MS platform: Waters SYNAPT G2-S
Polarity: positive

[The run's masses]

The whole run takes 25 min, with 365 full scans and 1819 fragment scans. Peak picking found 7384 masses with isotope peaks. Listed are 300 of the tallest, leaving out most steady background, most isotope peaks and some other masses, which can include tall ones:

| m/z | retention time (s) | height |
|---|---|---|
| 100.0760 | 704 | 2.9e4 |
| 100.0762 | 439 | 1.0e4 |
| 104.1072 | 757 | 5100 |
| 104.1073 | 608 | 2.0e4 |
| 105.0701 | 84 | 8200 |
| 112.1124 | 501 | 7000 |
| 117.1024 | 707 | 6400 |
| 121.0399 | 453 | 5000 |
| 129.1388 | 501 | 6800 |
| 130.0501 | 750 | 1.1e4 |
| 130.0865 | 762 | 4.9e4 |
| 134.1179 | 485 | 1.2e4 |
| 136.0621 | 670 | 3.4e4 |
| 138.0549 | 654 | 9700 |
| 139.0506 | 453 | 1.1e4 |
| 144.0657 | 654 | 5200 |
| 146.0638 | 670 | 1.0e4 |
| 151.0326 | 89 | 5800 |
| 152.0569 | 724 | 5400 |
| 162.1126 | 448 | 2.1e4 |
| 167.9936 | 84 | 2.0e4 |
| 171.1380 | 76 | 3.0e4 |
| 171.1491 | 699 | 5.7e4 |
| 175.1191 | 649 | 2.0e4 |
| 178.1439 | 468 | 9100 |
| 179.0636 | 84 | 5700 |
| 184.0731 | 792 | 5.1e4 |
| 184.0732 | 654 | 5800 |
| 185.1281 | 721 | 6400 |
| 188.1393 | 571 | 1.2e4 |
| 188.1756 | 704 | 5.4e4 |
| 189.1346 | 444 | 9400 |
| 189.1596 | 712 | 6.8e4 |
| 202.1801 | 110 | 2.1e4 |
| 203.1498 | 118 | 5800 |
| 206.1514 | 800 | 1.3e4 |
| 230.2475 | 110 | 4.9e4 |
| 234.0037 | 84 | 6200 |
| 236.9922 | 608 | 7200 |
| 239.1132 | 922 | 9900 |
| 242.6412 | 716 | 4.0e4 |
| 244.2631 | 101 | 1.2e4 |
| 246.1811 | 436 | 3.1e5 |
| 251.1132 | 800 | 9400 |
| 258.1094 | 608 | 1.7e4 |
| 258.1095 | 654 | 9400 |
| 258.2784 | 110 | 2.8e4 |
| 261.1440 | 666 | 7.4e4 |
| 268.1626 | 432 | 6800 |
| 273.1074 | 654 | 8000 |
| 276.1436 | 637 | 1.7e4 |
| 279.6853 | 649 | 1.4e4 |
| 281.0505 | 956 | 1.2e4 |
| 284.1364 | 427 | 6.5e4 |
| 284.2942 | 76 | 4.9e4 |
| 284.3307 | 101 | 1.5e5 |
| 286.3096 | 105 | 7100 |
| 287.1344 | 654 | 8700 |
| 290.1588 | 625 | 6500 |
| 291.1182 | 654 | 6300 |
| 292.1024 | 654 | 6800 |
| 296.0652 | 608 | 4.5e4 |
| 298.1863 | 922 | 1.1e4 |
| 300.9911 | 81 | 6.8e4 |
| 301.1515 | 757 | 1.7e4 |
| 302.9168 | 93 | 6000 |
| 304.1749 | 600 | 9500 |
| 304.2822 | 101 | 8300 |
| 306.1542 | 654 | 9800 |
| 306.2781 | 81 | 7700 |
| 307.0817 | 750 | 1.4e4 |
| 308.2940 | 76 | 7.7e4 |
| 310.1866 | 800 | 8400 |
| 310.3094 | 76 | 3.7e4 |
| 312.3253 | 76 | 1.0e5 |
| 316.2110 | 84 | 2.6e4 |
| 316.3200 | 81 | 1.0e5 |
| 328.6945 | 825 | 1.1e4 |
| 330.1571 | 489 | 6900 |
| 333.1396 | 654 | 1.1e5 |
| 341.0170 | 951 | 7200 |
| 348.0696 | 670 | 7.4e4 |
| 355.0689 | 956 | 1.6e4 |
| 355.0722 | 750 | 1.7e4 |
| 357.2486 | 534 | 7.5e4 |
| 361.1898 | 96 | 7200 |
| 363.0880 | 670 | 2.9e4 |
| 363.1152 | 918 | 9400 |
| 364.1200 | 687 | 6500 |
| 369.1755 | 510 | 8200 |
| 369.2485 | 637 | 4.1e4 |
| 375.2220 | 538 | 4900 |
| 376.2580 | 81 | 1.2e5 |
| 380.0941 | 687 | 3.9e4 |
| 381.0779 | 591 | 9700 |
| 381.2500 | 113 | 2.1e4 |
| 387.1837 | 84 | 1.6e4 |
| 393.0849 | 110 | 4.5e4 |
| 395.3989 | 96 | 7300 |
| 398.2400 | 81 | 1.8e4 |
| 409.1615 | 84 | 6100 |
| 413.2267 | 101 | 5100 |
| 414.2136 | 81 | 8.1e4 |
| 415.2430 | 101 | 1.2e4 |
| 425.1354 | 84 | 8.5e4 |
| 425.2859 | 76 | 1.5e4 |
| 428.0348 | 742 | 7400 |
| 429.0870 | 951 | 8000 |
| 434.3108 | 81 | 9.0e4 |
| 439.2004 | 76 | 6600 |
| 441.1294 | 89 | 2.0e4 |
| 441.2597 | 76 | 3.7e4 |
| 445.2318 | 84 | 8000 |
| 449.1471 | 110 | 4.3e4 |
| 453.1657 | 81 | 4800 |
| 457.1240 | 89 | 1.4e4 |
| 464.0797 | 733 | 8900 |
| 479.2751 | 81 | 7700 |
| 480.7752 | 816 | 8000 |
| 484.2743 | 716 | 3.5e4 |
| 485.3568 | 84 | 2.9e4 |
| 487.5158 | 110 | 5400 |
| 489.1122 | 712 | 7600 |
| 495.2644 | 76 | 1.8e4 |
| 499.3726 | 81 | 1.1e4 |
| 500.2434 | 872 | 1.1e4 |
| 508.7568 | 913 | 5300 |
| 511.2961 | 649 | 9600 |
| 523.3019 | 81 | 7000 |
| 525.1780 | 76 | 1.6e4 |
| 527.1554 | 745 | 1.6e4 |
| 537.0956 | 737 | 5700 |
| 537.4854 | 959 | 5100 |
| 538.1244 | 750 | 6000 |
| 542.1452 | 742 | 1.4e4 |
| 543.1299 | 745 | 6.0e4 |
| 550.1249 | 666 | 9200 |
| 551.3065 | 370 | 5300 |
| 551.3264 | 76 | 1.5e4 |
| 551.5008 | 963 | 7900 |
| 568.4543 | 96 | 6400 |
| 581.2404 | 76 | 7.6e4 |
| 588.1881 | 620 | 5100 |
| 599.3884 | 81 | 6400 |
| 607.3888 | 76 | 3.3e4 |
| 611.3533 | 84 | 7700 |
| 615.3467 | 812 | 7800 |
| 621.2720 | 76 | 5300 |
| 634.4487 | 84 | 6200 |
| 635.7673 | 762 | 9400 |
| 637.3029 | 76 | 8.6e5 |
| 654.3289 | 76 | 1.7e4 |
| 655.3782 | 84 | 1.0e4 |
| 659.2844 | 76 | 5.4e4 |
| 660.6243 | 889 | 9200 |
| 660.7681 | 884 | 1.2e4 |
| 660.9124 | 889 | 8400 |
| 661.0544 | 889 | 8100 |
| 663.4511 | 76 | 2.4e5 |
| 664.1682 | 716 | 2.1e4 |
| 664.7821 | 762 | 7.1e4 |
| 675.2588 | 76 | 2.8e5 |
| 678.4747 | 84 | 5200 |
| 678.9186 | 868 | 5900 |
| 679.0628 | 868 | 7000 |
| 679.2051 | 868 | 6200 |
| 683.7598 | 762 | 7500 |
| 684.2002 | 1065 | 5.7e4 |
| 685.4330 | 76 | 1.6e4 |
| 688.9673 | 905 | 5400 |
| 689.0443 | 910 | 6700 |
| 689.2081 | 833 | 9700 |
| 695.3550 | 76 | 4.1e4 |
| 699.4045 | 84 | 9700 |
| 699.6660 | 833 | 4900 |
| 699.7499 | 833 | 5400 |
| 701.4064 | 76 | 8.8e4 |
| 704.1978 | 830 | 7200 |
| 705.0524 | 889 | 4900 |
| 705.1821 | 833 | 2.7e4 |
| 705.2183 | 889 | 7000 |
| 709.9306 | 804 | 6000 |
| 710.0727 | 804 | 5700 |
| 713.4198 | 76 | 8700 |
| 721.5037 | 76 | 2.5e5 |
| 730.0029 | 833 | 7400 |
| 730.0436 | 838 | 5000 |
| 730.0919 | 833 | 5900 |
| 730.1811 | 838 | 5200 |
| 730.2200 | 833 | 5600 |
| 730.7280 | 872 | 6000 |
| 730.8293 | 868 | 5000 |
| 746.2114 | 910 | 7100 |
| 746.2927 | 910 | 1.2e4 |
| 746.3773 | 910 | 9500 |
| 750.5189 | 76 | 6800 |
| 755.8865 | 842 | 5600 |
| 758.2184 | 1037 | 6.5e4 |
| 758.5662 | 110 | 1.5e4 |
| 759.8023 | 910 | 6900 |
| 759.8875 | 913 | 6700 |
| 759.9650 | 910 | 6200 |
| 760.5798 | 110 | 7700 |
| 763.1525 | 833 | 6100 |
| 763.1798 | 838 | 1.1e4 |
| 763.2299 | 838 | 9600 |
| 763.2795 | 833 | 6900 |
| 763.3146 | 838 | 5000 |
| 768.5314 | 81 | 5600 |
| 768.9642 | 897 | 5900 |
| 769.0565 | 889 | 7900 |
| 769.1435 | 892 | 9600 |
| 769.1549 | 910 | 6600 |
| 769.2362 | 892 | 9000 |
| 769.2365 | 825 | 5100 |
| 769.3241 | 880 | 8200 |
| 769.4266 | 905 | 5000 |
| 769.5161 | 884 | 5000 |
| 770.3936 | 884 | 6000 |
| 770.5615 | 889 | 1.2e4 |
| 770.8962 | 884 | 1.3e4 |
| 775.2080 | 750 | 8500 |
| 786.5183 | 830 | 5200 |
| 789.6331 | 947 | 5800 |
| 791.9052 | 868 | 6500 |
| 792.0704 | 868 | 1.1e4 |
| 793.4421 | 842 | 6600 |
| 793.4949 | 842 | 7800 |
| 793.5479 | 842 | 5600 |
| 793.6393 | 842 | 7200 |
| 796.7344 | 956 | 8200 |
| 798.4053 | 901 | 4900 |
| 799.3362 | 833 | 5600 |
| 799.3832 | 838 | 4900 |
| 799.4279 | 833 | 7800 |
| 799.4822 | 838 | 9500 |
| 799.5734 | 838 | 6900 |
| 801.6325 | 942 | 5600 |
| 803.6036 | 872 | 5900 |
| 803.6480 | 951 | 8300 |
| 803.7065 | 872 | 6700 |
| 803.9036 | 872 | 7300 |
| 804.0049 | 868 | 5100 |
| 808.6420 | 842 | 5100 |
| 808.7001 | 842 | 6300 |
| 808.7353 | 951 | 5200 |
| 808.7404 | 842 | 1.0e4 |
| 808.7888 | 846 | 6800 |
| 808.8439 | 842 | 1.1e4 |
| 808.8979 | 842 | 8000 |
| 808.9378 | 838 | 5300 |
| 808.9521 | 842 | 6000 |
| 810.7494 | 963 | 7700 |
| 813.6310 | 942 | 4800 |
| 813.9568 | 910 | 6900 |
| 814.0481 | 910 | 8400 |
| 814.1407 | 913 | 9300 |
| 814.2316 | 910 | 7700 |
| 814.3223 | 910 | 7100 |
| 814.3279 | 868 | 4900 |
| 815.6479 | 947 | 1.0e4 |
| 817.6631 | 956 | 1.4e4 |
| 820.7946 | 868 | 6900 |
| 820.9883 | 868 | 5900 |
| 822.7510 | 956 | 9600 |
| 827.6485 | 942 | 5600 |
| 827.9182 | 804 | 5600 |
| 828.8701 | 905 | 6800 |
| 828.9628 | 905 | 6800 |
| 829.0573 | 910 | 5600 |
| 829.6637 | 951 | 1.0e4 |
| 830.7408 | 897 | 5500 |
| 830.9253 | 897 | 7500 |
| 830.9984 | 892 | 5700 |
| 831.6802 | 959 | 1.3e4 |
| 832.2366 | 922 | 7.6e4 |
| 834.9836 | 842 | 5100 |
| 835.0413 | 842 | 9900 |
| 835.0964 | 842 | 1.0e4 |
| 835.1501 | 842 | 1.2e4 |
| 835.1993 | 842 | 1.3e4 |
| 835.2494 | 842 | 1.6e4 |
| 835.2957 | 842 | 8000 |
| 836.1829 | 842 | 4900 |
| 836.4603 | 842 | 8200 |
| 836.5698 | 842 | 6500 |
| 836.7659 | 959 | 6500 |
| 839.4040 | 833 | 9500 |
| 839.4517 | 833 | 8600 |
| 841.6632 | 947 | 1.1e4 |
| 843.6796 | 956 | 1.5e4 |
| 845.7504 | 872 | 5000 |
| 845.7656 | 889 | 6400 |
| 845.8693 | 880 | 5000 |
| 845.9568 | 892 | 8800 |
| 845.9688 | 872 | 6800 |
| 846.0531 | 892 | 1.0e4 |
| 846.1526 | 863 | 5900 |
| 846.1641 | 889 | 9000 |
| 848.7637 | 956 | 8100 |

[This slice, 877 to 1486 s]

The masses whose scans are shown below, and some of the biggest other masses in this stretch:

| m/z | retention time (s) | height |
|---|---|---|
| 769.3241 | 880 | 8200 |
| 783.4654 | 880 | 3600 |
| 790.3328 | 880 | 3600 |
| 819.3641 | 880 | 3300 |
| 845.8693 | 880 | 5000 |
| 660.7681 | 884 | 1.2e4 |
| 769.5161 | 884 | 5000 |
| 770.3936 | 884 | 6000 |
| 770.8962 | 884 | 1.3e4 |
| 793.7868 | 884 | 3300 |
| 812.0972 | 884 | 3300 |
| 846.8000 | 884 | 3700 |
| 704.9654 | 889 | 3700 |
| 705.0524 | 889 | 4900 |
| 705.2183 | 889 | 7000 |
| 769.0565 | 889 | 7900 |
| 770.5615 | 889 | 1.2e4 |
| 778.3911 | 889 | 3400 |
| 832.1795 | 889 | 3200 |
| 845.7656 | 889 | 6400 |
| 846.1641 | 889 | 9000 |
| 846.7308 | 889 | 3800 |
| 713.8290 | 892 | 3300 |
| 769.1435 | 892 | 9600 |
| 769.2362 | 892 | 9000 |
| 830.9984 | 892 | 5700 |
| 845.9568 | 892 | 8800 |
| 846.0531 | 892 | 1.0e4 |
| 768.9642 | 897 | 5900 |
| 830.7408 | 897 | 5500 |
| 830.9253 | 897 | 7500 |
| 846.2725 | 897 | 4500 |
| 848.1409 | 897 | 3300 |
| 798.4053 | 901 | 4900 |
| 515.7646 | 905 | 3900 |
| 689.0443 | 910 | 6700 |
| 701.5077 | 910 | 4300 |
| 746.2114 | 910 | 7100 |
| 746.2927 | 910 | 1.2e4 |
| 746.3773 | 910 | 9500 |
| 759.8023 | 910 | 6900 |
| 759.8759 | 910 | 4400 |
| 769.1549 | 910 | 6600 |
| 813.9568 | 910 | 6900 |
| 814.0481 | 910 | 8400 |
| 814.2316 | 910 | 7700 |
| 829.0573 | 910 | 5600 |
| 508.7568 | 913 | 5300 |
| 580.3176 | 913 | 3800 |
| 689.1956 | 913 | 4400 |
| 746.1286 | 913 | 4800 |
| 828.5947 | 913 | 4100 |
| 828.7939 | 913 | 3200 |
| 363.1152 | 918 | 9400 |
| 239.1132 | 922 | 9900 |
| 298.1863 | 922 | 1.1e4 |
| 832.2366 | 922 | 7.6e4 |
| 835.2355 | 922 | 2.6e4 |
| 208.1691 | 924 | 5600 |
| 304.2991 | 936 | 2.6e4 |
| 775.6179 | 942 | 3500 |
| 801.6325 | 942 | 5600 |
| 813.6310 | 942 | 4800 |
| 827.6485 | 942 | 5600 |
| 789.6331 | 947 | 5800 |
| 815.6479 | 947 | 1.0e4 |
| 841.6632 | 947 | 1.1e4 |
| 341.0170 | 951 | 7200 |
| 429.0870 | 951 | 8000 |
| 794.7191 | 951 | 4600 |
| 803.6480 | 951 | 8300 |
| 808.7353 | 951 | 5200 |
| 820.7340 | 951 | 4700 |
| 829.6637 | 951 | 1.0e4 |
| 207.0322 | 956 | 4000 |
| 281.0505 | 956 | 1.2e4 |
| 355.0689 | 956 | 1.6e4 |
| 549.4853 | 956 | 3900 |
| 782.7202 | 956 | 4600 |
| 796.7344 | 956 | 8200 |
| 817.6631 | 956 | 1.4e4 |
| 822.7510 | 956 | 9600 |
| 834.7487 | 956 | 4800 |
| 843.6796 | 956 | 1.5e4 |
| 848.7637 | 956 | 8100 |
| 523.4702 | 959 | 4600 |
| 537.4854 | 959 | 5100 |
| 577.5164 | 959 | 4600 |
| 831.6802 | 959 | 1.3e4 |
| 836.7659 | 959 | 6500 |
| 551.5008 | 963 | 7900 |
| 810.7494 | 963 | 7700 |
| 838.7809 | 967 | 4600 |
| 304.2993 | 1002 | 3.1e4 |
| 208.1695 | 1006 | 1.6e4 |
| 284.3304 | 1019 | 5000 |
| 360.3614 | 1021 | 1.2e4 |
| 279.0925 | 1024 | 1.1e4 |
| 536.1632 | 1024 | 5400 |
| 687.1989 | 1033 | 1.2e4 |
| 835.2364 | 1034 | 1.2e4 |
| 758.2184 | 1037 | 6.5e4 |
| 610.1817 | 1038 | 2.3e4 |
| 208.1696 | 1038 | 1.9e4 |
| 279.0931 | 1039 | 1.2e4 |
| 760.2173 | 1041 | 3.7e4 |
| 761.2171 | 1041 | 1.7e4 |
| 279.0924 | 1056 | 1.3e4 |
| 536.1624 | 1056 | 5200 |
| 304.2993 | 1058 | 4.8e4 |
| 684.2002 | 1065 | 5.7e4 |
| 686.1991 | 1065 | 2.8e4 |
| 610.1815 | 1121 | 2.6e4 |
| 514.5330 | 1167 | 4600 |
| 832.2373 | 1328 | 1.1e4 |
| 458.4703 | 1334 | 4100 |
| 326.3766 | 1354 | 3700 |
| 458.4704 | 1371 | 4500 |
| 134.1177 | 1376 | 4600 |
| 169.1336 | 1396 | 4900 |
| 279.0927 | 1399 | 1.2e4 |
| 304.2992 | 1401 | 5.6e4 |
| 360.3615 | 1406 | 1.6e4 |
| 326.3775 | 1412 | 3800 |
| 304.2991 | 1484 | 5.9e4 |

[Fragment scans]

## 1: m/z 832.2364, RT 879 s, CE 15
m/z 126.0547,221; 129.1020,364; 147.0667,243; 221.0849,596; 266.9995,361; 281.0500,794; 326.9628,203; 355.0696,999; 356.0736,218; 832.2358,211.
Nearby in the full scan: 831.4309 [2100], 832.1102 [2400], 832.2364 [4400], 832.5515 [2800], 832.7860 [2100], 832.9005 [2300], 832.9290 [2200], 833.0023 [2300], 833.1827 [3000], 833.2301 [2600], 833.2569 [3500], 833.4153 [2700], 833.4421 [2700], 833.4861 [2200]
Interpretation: Low-mass fragments fit 147.0667 C7H7N4+, 129.1020 C6H13N2O+, 126.0547 C6H8NO2+. The spectrum may be mixed.

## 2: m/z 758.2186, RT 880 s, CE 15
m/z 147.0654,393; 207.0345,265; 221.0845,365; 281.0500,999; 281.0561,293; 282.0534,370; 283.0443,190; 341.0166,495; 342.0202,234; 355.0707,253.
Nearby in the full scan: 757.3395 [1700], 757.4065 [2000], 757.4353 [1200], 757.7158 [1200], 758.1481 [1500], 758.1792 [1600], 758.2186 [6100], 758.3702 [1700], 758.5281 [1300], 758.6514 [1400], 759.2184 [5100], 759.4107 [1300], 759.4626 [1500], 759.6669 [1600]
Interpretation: Low-mass fragments fit 147.0654 C6H11O4+. The spectrum may be mixed.

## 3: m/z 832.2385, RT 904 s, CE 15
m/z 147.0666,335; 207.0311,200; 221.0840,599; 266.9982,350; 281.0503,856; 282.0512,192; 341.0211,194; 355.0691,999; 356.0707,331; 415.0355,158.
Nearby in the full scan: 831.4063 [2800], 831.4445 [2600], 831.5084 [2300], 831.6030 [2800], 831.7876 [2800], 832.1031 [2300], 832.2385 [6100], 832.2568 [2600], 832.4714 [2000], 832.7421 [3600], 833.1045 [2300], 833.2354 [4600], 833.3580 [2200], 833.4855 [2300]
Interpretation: Low-mass fragments fit 147.0666 C7H7N4+. The spectrum may be mixed.

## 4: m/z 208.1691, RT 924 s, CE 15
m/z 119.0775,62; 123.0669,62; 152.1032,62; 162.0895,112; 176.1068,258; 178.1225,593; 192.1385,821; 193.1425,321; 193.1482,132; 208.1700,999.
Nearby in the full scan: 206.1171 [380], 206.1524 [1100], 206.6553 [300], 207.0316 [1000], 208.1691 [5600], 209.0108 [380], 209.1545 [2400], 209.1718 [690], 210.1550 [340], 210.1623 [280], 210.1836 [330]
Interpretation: Tentative composition C13H22NO+. A better scan would help confirm this.
Fragment ions: 178.1225 = C11H16NO+ (C2H6 lost) | 192.1385 = C12H18NO+ (CH4 lost) | 208.1700 = C13H22NO+ (precursor)

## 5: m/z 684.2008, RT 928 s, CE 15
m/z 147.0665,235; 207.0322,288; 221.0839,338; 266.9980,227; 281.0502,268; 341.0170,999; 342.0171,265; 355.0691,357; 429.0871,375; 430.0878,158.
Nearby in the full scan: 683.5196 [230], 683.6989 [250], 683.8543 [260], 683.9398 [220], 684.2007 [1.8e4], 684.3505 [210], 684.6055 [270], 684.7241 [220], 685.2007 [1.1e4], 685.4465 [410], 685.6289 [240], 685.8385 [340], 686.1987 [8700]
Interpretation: Low-mass fragments fit 147.0665 C7H7N4+.

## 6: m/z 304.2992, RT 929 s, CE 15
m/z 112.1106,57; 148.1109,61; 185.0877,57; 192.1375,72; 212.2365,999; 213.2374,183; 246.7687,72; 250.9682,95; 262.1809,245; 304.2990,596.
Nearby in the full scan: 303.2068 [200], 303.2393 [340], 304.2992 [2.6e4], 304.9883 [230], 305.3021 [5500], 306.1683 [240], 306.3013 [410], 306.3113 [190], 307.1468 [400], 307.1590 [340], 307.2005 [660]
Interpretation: [M]+ of C21H38N; a weak lead is Benzododecinium, CCCCCCCCCCCC[N+](C)(C)Cc1ccccc1 or something close to it.
Fragment ions: 212.2365 = C14H30N+ (C7H8 lost) | 304.2990 = C21H38N+ (precursor)

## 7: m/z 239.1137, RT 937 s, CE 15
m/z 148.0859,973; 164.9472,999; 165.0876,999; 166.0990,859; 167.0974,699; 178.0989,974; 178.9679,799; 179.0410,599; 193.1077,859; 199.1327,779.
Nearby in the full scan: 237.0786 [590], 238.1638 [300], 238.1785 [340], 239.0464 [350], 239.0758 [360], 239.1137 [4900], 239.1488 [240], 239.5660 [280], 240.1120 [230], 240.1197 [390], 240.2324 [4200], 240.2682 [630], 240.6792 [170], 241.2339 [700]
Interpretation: Precursor loses CH2O2 to 193.1077.

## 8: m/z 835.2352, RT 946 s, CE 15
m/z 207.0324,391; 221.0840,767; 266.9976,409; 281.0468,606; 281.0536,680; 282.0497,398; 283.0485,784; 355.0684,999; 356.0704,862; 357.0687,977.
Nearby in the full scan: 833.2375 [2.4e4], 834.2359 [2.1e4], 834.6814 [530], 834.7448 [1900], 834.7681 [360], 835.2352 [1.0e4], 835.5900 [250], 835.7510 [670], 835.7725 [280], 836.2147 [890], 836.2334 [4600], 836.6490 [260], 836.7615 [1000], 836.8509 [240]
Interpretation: No annotation.

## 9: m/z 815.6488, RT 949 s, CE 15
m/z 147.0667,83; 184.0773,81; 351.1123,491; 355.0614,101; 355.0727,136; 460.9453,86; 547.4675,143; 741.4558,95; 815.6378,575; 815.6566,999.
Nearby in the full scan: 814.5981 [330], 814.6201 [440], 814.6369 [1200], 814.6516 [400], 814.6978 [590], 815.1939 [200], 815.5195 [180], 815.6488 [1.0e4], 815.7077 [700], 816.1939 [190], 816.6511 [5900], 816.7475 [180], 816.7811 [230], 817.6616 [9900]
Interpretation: Low-mass fragments fit 147.0667 C7H7N4+.

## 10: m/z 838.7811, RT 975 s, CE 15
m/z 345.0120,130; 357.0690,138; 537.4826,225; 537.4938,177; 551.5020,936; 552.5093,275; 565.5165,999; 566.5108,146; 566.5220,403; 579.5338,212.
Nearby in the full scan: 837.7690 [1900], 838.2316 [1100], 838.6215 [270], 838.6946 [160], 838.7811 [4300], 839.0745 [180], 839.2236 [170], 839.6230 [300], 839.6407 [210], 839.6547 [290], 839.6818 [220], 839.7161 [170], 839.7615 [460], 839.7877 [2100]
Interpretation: triacylglycerol; TG 49:0; C52H100O6; [M+NH4]+.
Fragment ions: 551.5020 = C35H67O4+ | 579.5338 = C37H71O4+

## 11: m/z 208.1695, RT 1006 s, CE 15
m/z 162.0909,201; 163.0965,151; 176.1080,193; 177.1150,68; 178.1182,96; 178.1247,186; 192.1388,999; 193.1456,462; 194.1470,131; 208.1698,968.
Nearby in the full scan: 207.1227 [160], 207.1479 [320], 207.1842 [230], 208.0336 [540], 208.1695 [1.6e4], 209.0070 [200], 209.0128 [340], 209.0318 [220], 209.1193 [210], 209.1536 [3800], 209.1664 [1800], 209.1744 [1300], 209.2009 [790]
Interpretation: Tentative formulas, best first: C13H22NO+, score 0.31.

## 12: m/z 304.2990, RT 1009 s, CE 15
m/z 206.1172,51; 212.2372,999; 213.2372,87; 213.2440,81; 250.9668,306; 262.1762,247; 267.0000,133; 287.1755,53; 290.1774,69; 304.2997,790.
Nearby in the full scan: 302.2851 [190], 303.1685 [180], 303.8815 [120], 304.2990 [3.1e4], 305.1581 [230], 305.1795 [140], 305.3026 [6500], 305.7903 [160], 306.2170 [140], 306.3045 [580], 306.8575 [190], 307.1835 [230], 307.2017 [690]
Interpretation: [M]+ of C21H38N; a weak lead is Benzododecinium, CCCCCCCCCCCC[N+](C)(C)Cc1ccccc1 or something close to it. Likely class: Benzene and substituted derivatives.
Fragment ions: 212.2372 = C14H30N+ (C7H8 lost) | 304.2997 = C21H38N+ (precursor)

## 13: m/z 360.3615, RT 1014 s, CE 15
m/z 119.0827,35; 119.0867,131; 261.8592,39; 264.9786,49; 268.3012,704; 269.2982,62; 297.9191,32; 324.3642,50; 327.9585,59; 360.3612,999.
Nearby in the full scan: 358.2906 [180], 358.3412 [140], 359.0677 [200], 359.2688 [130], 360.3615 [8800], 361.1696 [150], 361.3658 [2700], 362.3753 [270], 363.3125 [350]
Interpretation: The ion is C25H46N+.

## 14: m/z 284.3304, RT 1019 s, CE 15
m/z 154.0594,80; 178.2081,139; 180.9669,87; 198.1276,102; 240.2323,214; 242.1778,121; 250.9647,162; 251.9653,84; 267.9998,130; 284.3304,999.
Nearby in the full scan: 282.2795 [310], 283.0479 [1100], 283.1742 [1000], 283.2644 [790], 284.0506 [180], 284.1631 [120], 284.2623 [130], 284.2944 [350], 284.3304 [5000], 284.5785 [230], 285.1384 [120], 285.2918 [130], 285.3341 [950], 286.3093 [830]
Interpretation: Tentative composition C19H42N+.

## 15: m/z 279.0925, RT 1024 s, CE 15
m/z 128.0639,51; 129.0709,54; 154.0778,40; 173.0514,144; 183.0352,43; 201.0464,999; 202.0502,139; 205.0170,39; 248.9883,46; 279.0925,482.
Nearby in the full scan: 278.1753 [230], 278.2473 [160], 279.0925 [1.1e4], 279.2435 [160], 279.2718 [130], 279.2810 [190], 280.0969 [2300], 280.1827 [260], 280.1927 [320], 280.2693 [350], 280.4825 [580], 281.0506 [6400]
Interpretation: Ion C18H16OP+, likely [M+H]+ of C18H15OP; structure open. A better scan would help confirm this.
Possible structures for C18H15OP [M+H]+ (probability): 10% Triphenylphosphine oxide, O=P(c1ccccc1)(c1ccccc1)c1ccccc1 | 90% not listed
Fragment ions: 201.0464 = C12H10OP+ (C6H6 lost) | 279.0925 = C18H16OP+ (precursor)

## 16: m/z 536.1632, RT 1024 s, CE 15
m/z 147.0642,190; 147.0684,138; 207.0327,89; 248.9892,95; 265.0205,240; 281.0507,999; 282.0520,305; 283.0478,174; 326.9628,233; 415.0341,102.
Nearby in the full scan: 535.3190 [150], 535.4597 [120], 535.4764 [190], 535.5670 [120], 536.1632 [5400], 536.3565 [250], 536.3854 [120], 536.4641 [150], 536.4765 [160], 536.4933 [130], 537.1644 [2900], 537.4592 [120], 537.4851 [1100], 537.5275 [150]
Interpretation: Reads as siloxane background ion.

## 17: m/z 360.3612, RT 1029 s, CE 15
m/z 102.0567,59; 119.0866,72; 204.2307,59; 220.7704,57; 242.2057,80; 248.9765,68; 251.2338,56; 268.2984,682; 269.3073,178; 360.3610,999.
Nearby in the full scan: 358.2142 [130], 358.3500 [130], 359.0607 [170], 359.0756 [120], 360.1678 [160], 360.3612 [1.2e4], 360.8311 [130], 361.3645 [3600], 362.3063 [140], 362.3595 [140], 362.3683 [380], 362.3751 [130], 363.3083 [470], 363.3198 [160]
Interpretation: Tentative composition C25H46N+.

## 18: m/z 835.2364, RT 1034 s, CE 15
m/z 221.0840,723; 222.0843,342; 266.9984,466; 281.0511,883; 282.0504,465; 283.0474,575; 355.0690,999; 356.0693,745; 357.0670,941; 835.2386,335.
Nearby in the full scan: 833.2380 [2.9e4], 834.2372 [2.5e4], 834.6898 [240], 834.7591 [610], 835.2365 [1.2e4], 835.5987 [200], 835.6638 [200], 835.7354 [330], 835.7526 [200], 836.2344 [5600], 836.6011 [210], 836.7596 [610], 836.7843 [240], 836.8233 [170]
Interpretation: Not annotated.

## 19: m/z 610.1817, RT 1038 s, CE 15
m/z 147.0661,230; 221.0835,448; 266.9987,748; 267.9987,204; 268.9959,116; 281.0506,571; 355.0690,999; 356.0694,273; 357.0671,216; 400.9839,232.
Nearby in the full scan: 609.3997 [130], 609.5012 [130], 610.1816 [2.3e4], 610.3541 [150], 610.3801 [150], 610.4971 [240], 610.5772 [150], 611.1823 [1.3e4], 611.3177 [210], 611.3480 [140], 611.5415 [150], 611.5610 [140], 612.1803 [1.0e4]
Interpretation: Low-mass fragments fit 147.0661 C7H7N4+.

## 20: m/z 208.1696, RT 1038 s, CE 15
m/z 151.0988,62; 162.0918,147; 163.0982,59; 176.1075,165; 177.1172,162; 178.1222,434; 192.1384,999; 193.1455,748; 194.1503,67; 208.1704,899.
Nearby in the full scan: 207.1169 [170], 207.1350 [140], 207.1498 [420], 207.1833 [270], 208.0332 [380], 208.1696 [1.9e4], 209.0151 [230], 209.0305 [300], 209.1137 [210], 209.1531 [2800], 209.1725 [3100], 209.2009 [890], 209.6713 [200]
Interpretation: Tentative composition C13H22NO+.
Possible structures for C13H21NO [M+H]+ (probability): 13% CC(C)(C)c1ccc(O)c(C(C)(C)C)n1 (in silico) | 87% not listed
Fragment ions: 178.1222 = C11H16NO+ (C2H6 lost) | 192.1384 = C12H18NO+ (CH4 lost) | 193.1455 = C12H19NO+• | 208.1704 = C13H22NO+ (precursor)

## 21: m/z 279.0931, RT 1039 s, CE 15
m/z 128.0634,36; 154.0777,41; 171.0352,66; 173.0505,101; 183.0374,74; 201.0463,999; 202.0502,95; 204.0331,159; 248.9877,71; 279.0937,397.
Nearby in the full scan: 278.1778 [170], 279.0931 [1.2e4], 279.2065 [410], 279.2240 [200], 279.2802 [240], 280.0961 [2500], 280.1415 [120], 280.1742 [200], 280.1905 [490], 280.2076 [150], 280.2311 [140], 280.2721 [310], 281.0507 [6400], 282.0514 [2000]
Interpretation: Tentatively Triphenylphosphine oxide, O=P(c1ccccc1)(c1ccccc1)c1ccccc1 (C18H15OP, [M+H]+). Likely class: Benzene and substituted derivatives. A better scan would help confirm this.
Possible structures for C18H15OP [M+H]+ (probability): 54% Triphenylphosphine oxide, O=P(c1ccccc1)(c1ccccc1)c1ccccc1 | 46% not listed
Fragment ions: 201.0463 = C12H10OP+ (C6H6 lost) | 279.0937 = C18H16OP+ (precursor)

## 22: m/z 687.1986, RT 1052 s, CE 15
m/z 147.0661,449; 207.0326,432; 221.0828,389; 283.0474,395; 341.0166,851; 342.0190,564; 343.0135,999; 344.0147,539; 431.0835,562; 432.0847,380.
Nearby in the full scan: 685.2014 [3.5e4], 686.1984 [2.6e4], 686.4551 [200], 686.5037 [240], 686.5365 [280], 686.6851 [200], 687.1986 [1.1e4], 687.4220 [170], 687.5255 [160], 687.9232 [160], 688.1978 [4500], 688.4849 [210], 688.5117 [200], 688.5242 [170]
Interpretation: Low-mass fragments fit 147.0661 C7H7N4+.

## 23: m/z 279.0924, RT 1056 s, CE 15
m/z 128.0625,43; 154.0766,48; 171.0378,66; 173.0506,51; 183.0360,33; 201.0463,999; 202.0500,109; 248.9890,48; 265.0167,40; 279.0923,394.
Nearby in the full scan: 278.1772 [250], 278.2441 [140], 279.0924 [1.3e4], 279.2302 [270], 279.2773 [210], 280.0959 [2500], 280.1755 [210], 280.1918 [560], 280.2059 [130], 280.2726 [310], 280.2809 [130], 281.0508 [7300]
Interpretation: Tentatively Triphenylphosphine oxide, O=P(c1ccccc1)(c1ccccc1)c1ccccc1 (C18H15OP, [M+H]+). Likely class: Benzene and substituted derivatives. A better scan would help confirm this.
Possible structures for C18H15OP [M+H]+ (probability): 54% Triphenylphosphine oxide, O=P(c1ccccc1)(c1ccccc1)c1ccccc1 | 46% not listed
Fragment ions: 201.0463 = C12H10OP+ (C6H6 lost) | 279.0923 = C18H16OP+ (precursor)

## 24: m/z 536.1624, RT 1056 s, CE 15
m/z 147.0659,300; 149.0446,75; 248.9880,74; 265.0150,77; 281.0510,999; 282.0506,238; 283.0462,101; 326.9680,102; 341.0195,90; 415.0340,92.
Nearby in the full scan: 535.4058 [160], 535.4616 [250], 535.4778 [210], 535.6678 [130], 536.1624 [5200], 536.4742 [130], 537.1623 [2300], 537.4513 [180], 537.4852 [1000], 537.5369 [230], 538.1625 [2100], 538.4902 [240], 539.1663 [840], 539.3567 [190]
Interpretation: Reads as siloxane background ion.

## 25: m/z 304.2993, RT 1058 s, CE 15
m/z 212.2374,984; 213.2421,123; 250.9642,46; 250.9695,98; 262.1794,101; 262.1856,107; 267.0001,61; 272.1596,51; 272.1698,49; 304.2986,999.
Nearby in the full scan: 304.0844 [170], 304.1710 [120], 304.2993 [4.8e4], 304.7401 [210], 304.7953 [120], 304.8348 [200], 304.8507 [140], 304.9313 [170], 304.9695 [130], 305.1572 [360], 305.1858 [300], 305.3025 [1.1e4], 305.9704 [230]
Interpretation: [M]+ of C21H38N; a weak lead is Benzododecinium, CCCCCCCCCCCC[N+](C)(C)Cc1ccccc1 or something close to it. Likely class: Benzene and substituted derivatives.
Fragment ions: 212.2374 = C14H30N+ (C7H8 lost) | 304.2986 = C21H38N+ (precursor)

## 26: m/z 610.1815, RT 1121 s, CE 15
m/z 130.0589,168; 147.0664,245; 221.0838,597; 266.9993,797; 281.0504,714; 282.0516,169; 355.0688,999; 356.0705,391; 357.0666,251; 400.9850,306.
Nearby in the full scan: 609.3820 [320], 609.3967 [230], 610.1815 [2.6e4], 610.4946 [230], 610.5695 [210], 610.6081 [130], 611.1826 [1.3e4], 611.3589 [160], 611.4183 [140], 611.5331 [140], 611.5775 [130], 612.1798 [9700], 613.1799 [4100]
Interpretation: Low-mass fragments fit 147.0664 C7H7N4+.

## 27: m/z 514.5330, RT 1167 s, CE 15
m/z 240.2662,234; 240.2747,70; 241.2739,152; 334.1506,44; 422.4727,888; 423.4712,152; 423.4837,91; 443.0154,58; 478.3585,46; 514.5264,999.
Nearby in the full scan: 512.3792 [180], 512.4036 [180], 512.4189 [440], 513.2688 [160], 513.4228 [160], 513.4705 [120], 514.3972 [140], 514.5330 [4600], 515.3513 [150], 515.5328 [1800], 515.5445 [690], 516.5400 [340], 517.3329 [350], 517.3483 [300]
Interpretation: Tentative composition C36H68N+. A better scan would help confirm this.
Possible structures for C36H68N [M]+ (probability): 15% benzyl-methyl-di(tetradecyl)azanium, CCCCCCCCCCCCCC[N+](C)(CCCCCCCCCCCCCC)Cc1ccccc1 | 85% not listed
Fragment ions: 422.4727 = C29H60N+ (C7H8 lost)

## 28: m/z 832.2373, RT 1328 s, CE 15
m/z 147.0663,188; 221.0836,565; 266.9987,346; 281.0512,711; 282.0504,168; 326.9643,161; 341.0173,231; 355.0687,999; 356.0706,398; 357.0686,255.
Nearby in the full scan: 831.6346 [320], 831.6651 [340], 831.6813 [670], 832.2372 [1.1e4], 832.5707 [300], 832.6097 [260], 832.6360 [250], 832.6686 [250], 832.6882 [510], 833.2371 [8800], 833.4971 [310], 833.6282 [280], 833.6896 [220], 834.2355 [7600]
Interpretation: Low-mass fragments fit 147.0663 C7H7N4+.

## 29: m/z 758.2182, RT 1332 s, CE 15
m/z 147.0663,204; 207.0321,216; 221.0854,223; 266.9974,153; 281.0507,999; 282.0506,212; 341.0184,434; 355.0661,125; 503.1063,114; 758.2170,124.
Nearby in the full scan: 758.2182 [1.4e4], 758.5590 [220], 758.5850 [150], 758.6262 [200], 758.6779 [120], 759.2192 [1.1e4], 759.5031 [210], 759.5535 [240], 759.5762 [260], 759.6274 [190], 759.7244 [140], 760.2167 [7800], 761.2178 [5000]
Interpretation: Low-mass fragments fit 147.0663 C7H7N4+.

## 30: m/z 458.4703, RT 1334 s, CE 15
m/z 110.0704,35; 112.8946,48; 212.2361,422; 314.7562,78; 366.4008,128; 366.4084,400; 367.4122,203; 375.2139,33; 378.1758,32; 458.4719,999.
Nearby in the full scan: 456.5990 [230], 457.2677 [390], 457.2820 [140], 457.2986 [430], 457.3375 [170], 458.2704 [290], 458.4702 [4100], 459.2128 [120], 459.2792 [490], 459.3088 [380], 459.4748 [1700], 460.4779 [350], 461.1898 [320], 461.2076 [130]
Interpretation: Ion C32H60N+, likely [M]+ of C32H60N; structure open.

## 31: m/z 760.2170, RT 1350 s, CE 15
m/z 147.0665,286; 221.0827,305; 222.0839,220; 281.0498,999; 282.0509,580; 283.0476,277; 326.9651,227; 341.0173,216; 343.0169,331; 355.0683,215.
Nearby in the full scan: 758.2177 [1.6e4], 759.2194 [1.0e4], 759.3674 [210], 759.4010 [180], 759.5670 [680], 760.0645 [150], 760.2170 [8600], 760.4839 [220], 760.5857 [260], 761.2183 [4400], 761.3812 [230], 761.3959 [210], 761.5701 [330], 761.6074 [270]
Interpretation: Low-mass fragments fit 147.0665 C7H7N4+.

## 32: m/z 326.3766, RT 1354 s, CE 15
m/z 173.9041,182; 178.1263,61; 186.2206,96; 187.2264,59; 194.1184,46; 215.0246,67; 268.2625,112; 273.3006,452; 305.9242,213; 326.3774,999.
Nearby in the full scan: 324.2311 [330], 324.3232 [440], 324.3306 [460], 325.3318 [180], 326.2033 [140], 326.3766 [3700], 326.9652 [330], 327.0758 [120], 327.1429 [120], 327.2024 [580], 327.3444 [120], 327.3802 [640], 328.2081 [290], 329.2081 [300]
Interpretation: No annotation.

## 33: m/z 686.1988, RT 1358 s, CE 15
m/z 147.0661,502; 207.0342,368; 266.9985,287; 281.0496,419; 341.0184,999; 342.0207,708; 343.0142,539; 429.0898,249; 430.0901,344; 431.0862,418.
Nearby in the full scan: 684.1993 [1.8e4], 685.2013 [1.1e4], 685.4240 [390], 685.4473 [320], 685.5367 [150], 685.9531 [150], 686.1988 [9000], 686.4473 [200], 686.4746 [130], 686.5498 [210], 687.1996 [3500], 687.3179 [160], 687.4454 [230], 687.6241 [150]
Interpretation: Low-mass fragments fit 147.0661 C7H7N4+.

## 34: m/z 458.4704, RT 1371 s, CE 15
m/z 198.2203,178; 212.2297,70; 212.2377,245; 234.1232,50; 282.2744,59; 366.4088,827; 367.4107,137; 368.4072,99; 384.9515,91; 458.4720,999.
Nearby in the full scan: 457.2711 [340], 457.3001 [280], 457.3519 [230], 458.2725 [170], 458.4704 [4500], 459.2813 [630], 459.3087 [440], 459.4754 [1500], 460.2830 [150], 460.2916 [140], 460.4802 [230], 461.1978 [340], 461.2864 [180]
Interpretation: Ion C32H60N+, likely [M]+ of C32H60N; structure open. Likely class: Benzene and substituted derivatives.
Possible structures for C32H60N [M]+ (probability): 45% benzyl-didodecyl-methylazanium, CCCCCCCCCCCC[N+](C)(CCCCCCCCCCCC)Cc1ccccc1 | 4% benzyl-propyl-di(undecyl)azanium, CCCCCCCCCCC[N+](CCC)(CCCCCCCCCCC)Cc1ccccc1 | 51% not listed
Fragment ions: 212.2377 = C14H30N+ | 366.4088 = C25H52N+ (C7H8 lost) | 458.4720 = C32H60N+ (precursor)

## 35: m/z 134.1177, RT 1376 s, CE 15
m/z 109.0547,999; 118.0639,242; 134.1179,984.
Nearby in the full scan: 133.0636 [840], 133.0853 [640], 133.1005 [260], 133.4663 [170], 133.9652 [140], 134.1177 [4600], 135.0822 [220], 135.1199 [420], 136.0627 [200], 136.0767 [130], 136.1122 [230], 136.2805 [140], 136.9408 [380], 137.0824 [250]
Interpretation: Tentative composition C6H16NO2+. A better scan would help confirm this. Much of the strong signal is not assigned to this ion.

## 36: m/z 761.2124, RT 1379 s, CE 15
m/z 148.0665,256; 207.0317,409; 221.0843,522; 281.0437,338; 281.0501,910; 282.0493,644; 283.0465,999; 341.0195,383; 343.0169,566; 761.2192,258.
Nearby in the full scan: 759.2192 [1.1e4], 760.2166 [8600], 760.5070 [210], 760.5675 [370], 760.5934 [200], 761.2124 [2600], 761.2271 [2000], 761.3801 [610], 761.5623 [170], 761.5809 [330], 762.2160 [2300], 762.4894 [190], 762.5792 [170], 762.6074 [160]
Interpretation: Unknown. The spectrum may be mixed.

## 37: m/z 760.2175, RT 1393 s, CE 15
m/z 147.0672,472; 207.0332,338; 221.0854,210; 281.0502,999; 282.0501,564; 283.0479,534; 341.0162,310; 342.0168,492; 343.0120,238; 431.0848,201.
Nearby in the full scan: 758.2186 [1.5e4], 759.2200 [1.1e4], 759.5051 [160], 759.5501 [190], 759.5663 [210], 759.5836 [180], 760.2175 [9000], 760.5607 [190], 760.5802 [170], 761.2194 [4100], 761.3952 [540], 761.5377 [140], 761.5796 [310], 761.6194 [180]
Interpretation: Reads as siloxane background ion.

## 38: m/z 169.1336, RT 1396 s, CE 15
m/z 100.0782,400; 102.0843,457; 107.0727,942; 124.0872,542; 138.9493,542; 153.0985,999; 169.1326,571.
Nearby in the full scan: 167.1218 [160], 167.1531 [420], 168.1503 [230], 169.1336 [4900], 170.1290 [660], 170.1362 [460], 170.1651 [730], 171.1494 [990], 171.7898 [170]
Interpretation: The ion is C9H17N2O+. A better scan would help confirm this.

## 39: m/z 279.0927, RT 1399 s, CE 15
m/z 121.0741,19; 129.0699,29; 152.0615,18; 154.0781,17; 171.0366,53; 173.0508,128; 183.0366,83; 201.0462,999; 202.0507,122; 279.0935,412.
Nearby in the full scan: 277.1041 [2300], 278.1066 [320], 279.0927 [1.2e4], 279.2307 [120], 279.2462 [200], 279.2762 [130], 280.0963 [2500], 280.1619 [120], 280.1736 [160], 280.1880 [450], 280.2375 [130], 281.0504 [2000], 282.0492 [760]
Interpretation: [M+H]+ of C18H15OP, probably Triphenylphosphine oxide, O=P(c1ccccc1)(c1ccccc1)c1ccccc1. Likely class: Benzene and substituted derivatives.
Possible structures for C18H15OP [M+H]+ (probability): 72% Triphenylphosphine oxide, O=P(c1ccccc1)(c1ccccc1)c1ccccc1 | 28% not listed
Fragment ions: 201.0462 = C12H10OP+ (*P(=O)(c1ccccc1)c1ccccc1) | 279.0935 = C18H16OP+ (precursor)

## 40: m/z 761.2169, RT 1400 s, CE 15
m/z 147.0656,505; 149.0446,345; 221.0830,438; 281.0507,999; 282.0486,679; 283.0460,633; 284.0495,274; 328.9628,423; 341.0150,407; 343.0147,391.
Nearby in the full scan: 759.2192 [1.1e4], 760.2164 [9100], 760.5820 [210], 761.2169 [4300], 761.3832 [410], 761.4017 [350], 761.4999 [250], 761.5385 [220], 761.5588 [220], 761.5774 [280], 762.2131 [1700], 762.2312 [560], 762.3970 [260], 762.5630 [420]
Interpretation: Low-mass fragments fit 149.0446 C5H9O5+, 147.0656 C6H11O4+. The spectrum may be mixed.

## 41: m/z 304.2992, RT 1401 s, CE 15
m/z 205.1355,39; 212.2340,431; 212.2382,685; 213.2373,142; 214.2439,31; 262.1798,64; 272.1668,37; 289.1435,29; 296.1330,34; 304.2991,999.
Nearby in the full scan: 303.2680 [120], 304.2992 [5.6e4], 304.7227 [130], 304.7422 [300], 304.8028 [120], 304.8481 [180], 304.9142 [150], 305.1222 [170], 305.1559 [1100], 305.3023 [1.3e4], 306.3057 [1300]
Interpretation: [M]+ of C21H38N; a weak lead is Benzododecinium, CCCCCCCCCCCC[N+](C)(C)Cc1ccccc1 or something close to it. Likely class: Benzene and substituted derivatives.
Fragment ions: 212.2382 = C14H30N+ (C7H8 lost) | 304.2991 = C21H38N+ (precursor)

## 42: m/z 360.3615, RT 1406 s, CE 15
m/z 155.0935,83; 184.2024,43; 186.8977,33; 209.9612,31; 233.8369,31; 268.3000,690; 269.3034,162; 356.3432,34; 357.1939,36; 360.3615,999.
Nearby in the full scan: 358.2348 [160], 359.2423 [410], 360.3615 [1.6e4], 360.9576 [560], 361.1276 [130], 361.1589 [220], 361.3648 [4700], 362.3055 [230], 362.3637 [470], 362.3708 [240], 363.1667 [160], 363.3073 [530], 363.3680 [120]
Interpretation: [M]+ of C25H46N; a weak lead is Cetalkonium, CCCCCCCCCCCCCCCC[N+](C)(C)Cc1ccccc1 or something close to it.
Fragment ions: 268.3000 = C18H38N+ (C7H8 lost) | 360.3615 = C25H46N+ (precursor)

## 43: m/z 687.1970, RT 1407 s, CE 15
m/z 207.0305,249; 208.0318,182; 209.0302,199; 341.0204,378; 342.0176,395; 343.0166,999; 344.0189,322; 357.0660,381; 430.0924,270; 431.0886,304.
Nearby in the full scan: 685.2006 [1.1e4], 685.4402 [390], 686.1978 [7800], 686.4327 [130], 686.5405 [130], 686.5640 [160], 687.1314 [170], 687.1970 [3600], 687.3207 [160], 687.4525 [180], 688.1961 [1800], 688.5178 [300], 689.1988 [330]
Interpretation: Reads as siloxane background ion. A better scan would help confirm this.

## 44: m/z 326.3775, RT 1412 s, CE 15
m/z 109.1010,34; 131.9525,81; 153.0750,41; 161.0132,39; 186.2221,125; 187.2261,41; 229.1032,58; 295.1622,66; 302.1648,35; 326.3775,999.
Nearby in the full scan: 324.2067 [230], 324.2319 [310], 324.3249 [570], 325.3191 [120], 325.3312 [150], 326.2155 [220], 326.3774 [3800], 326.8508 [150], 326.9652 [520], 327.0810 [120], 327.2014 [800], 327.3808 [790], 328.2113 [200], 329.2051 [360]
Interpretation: Tentative composition C22H48N+.

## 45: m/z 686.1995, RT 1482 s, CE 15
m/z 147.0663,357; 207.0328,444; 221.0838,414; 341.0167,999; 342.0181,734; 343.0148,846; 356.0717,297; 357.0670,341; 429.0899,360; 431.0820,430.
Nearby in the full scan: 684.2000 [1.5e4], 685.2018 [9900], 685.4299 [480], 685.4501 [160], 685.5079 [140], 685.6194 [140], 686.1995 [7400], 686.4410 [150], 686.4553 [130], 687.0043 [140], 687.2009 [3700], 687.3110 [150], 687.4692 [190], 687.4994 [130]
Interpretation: Low-mass fragments fit 147.0663 C7H7N4+.

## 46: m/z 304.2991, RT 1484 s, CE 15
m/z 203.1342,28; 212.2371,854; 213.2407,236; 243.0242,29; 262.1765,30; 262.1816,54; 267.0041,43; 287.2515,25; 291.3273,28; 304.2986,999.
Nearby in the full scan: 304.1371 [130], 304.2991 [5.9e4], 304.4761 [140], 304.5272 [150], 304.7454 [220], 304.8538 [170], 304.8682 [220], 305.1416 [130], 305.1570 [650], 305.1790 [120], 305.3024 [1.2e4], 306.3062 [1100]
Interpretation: The ion is C21H38N+. Likely class: Benzene and substituted derivatives.
Fragment ions: 212.2371 = C14H30N+ (C7H8 lost) | 304.2986 = C21H38N+ (precursor)

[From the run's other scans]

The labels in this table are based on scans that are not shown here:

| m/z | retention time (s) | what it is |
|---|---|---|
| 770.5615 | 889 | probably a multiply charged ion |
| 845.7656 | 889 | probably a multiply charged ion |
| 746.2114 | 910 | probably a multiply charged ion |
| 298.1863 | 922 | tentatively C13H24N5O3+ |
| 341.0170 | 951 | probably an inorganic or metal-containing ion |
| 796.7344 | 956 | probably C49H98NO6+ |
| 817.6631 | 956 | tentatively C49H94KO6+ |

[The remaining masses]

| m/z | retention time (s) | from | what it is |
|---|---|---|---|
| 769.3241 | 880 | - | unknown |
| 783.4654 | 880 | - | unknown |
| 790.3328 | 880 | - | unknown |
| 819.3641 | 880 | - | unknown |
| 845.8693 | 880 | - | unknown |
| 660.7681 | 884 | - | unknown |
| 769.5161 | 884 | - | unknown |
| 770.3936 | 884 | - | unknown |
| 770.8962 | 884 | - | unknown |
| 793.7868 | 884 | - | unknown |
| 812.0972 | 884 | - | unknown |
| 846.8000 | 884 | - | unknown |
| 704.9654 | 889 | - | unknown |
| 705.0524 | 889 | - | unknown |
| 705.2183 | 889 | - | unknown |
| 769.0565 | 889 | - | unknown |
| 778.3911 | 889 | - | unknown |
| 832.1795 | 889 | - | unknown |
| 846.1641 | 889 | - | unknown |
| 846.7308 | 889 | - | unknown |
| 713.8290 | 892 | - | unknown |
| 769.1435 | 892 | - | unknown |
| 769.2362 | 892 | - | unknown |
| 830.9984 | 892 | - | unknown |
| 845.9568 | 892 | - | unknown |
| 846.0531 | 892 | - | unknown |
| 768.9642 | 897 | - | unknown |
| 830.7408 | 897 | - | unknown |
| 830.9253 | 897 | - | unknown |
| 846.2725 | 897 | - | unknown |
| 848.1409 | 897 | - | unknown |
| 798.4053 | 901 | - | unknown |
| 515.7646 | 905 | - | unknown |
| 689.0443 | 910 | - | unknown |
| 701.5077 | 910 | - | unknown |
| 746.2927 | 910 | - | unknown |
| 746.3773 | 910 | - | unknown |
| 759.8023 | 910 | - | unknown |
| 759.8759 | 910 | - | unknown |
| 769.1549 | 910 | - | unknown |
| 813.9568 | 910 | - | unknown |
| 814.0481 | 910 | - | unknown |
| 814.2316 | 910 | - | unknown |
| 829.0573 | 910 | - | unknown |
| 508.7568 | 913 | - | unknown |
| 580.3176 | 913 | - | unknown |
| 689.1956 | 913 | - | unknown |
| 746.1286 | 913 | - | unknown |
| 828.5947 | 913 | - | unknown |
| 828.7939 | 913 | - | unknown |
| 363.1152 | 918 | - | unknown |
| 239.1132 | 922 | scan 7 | unknown |
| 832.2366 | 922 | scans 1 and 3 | unknown |
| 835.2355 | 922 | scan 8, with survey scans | probably an isotope peak of 832.2366 |
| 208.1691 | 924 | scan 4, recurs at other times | tentatively C13H22NO+ (perhaps background, or a peak's tail) |
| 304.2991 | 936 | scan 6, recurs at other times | tentatively Benzododecinium or an isomer, C21H38N [M]+, usually a lab contaminant (perhaps background, or a peak's tail) |
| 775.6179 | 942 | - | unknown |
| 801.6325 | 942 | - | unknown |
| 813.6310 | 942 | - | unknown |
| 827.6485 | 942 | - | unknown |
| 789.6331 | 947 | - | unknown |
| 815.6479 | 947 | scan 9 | unknown |
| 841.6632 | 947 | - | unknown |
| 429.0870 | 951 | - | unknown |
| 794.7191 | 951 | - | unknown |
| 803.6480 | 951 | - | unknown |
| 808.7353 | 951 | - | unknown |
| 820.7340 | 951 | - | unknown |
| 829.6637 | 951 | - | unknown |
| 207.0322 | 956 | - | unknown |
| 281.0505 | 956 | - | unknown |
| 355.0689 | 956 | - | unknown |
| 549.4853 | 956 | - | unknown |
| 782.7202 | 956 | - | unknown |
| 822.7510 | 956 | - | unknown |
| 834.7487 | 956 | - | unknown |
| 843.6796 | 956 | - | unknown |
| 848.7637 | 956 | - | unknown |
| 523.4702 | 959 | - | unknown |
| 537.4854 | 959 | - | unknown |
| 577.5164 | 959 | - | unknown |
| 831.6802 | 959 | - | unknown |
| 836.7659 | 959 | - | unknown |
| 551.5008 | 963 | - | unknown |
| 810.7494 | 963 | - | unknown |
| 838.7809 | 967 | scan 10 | TG 49:0, C52H100O6 [M+NH4]+ |
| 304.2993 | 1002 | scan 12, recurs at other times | tentatively Benzododecinium or an isomer, C21H38N [M]+, usually a lab contaminant (perhaps background, or a peak's tail) |
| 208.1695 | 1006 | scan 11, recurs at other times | unknown (perhaps background, or a peak's tail) |
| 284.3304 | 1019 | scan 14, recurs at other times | tentatively C19H42N+ (perhaps background, or a peak's tail) |
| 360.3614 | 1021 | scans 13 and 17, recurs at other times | probably C25H46N+ (perhaps background, or a peak's tail) |
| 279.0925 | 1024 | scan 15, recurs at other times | probably C18H15OP [M+H]+ (perhaps background, or a peak's tail) |
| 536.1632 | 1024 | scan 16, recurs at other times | probably a siloxane background ion (perhaps background, or a peak's tail) |
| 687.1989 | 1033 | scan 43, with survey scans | probably an isotope peak of 684.2002 |
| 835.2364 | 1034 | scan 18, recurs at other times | unknown (perhaps background, or a peak's tail) |
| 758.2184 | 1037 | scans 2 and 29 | unknown |
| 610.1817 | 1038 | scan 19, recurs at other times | unknown (perhaps background, or a peak's tail) |
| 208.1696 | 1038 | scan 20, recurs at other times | tentatively C13H22NO+ (perhaps background, or a peak's tail) |
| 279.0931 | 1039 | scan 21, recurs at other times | tentatively Triphenylphosphine oxide, C18H15OP [M+H]+, usually a lab contaminant (perhaps background, or a peak's tail) |
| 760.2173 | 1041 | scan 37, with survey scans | probably an isotope peak of 758.2184 |
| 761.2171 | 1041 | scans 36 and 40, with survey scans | probably an isotope peak of 758.2184 |
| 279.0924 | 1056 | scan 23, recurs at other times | tentatively Triphenylphosphine oxide, C18H15OP [M+H]+, usually a lab contaminant (perhaps background, or a peak's tail) |
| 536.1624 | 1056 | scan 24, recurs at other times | probably a siloxane background ion (perhaps background, or a peak's tail) |
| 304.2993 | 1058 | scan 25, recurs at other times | tentatively Benzododecinium or an isomer, C21H38N [M]+, usually a lab contaminant (perhaps background, or a peak's tail) |
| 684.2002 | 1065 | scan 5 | unknown |
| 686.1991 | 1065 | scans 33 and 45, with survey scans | probably an isotope peak of 684.2002 |
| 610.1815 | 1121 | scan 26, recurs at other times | unknown (perhaps background, or a peak's tail) |
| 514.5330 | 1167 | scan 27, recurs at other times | tentatively C36H68N+ (perhaps background, or a peak's tail) |
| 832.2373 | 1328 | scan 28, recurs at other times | unknown (perhaps background, or a peak's tail) |
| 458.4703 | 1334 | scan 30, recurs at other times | probably C32H60N [M]+ (perhaps background, or a peak's tail) |
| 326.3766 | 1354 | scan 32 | unknown |
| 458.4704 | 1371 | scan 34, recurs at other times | probably C32H60N [M]+ (perhaps background, or a peak's tail) |
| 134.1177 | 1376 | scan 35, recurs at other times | tentatively C6H16NO2+ (the spectrum may be mixed) (perhaps background, or a peak's tail) |
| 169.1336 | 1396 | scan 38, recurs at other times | probably C9H17N2O+ (perhaps background, or a peak's tail) |
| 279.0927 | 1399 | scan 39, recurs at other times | likely Triphenylphosphine oxide, C18H15OP [M+H]+, usually a lab contaminant (perhaps background, or a peak's tail) |
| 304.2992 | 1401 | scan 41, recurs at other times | tentatively Benzododecinium or an isomer, C21H38N [M]+, usually a lab contaminant (perhaps background, or a peak's tail) |
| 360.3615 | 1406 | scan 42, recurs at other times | tentatively Cetalkonium or an isomer, C25H46N [M]+, usually a lab contaminant (perhaps background, or a peak's tail) |
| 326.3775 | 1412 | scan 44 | tentatively C22H48N+ |
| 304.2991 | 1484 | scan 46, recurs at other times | C21H38N+ (perhaps background, or a peak's tail) |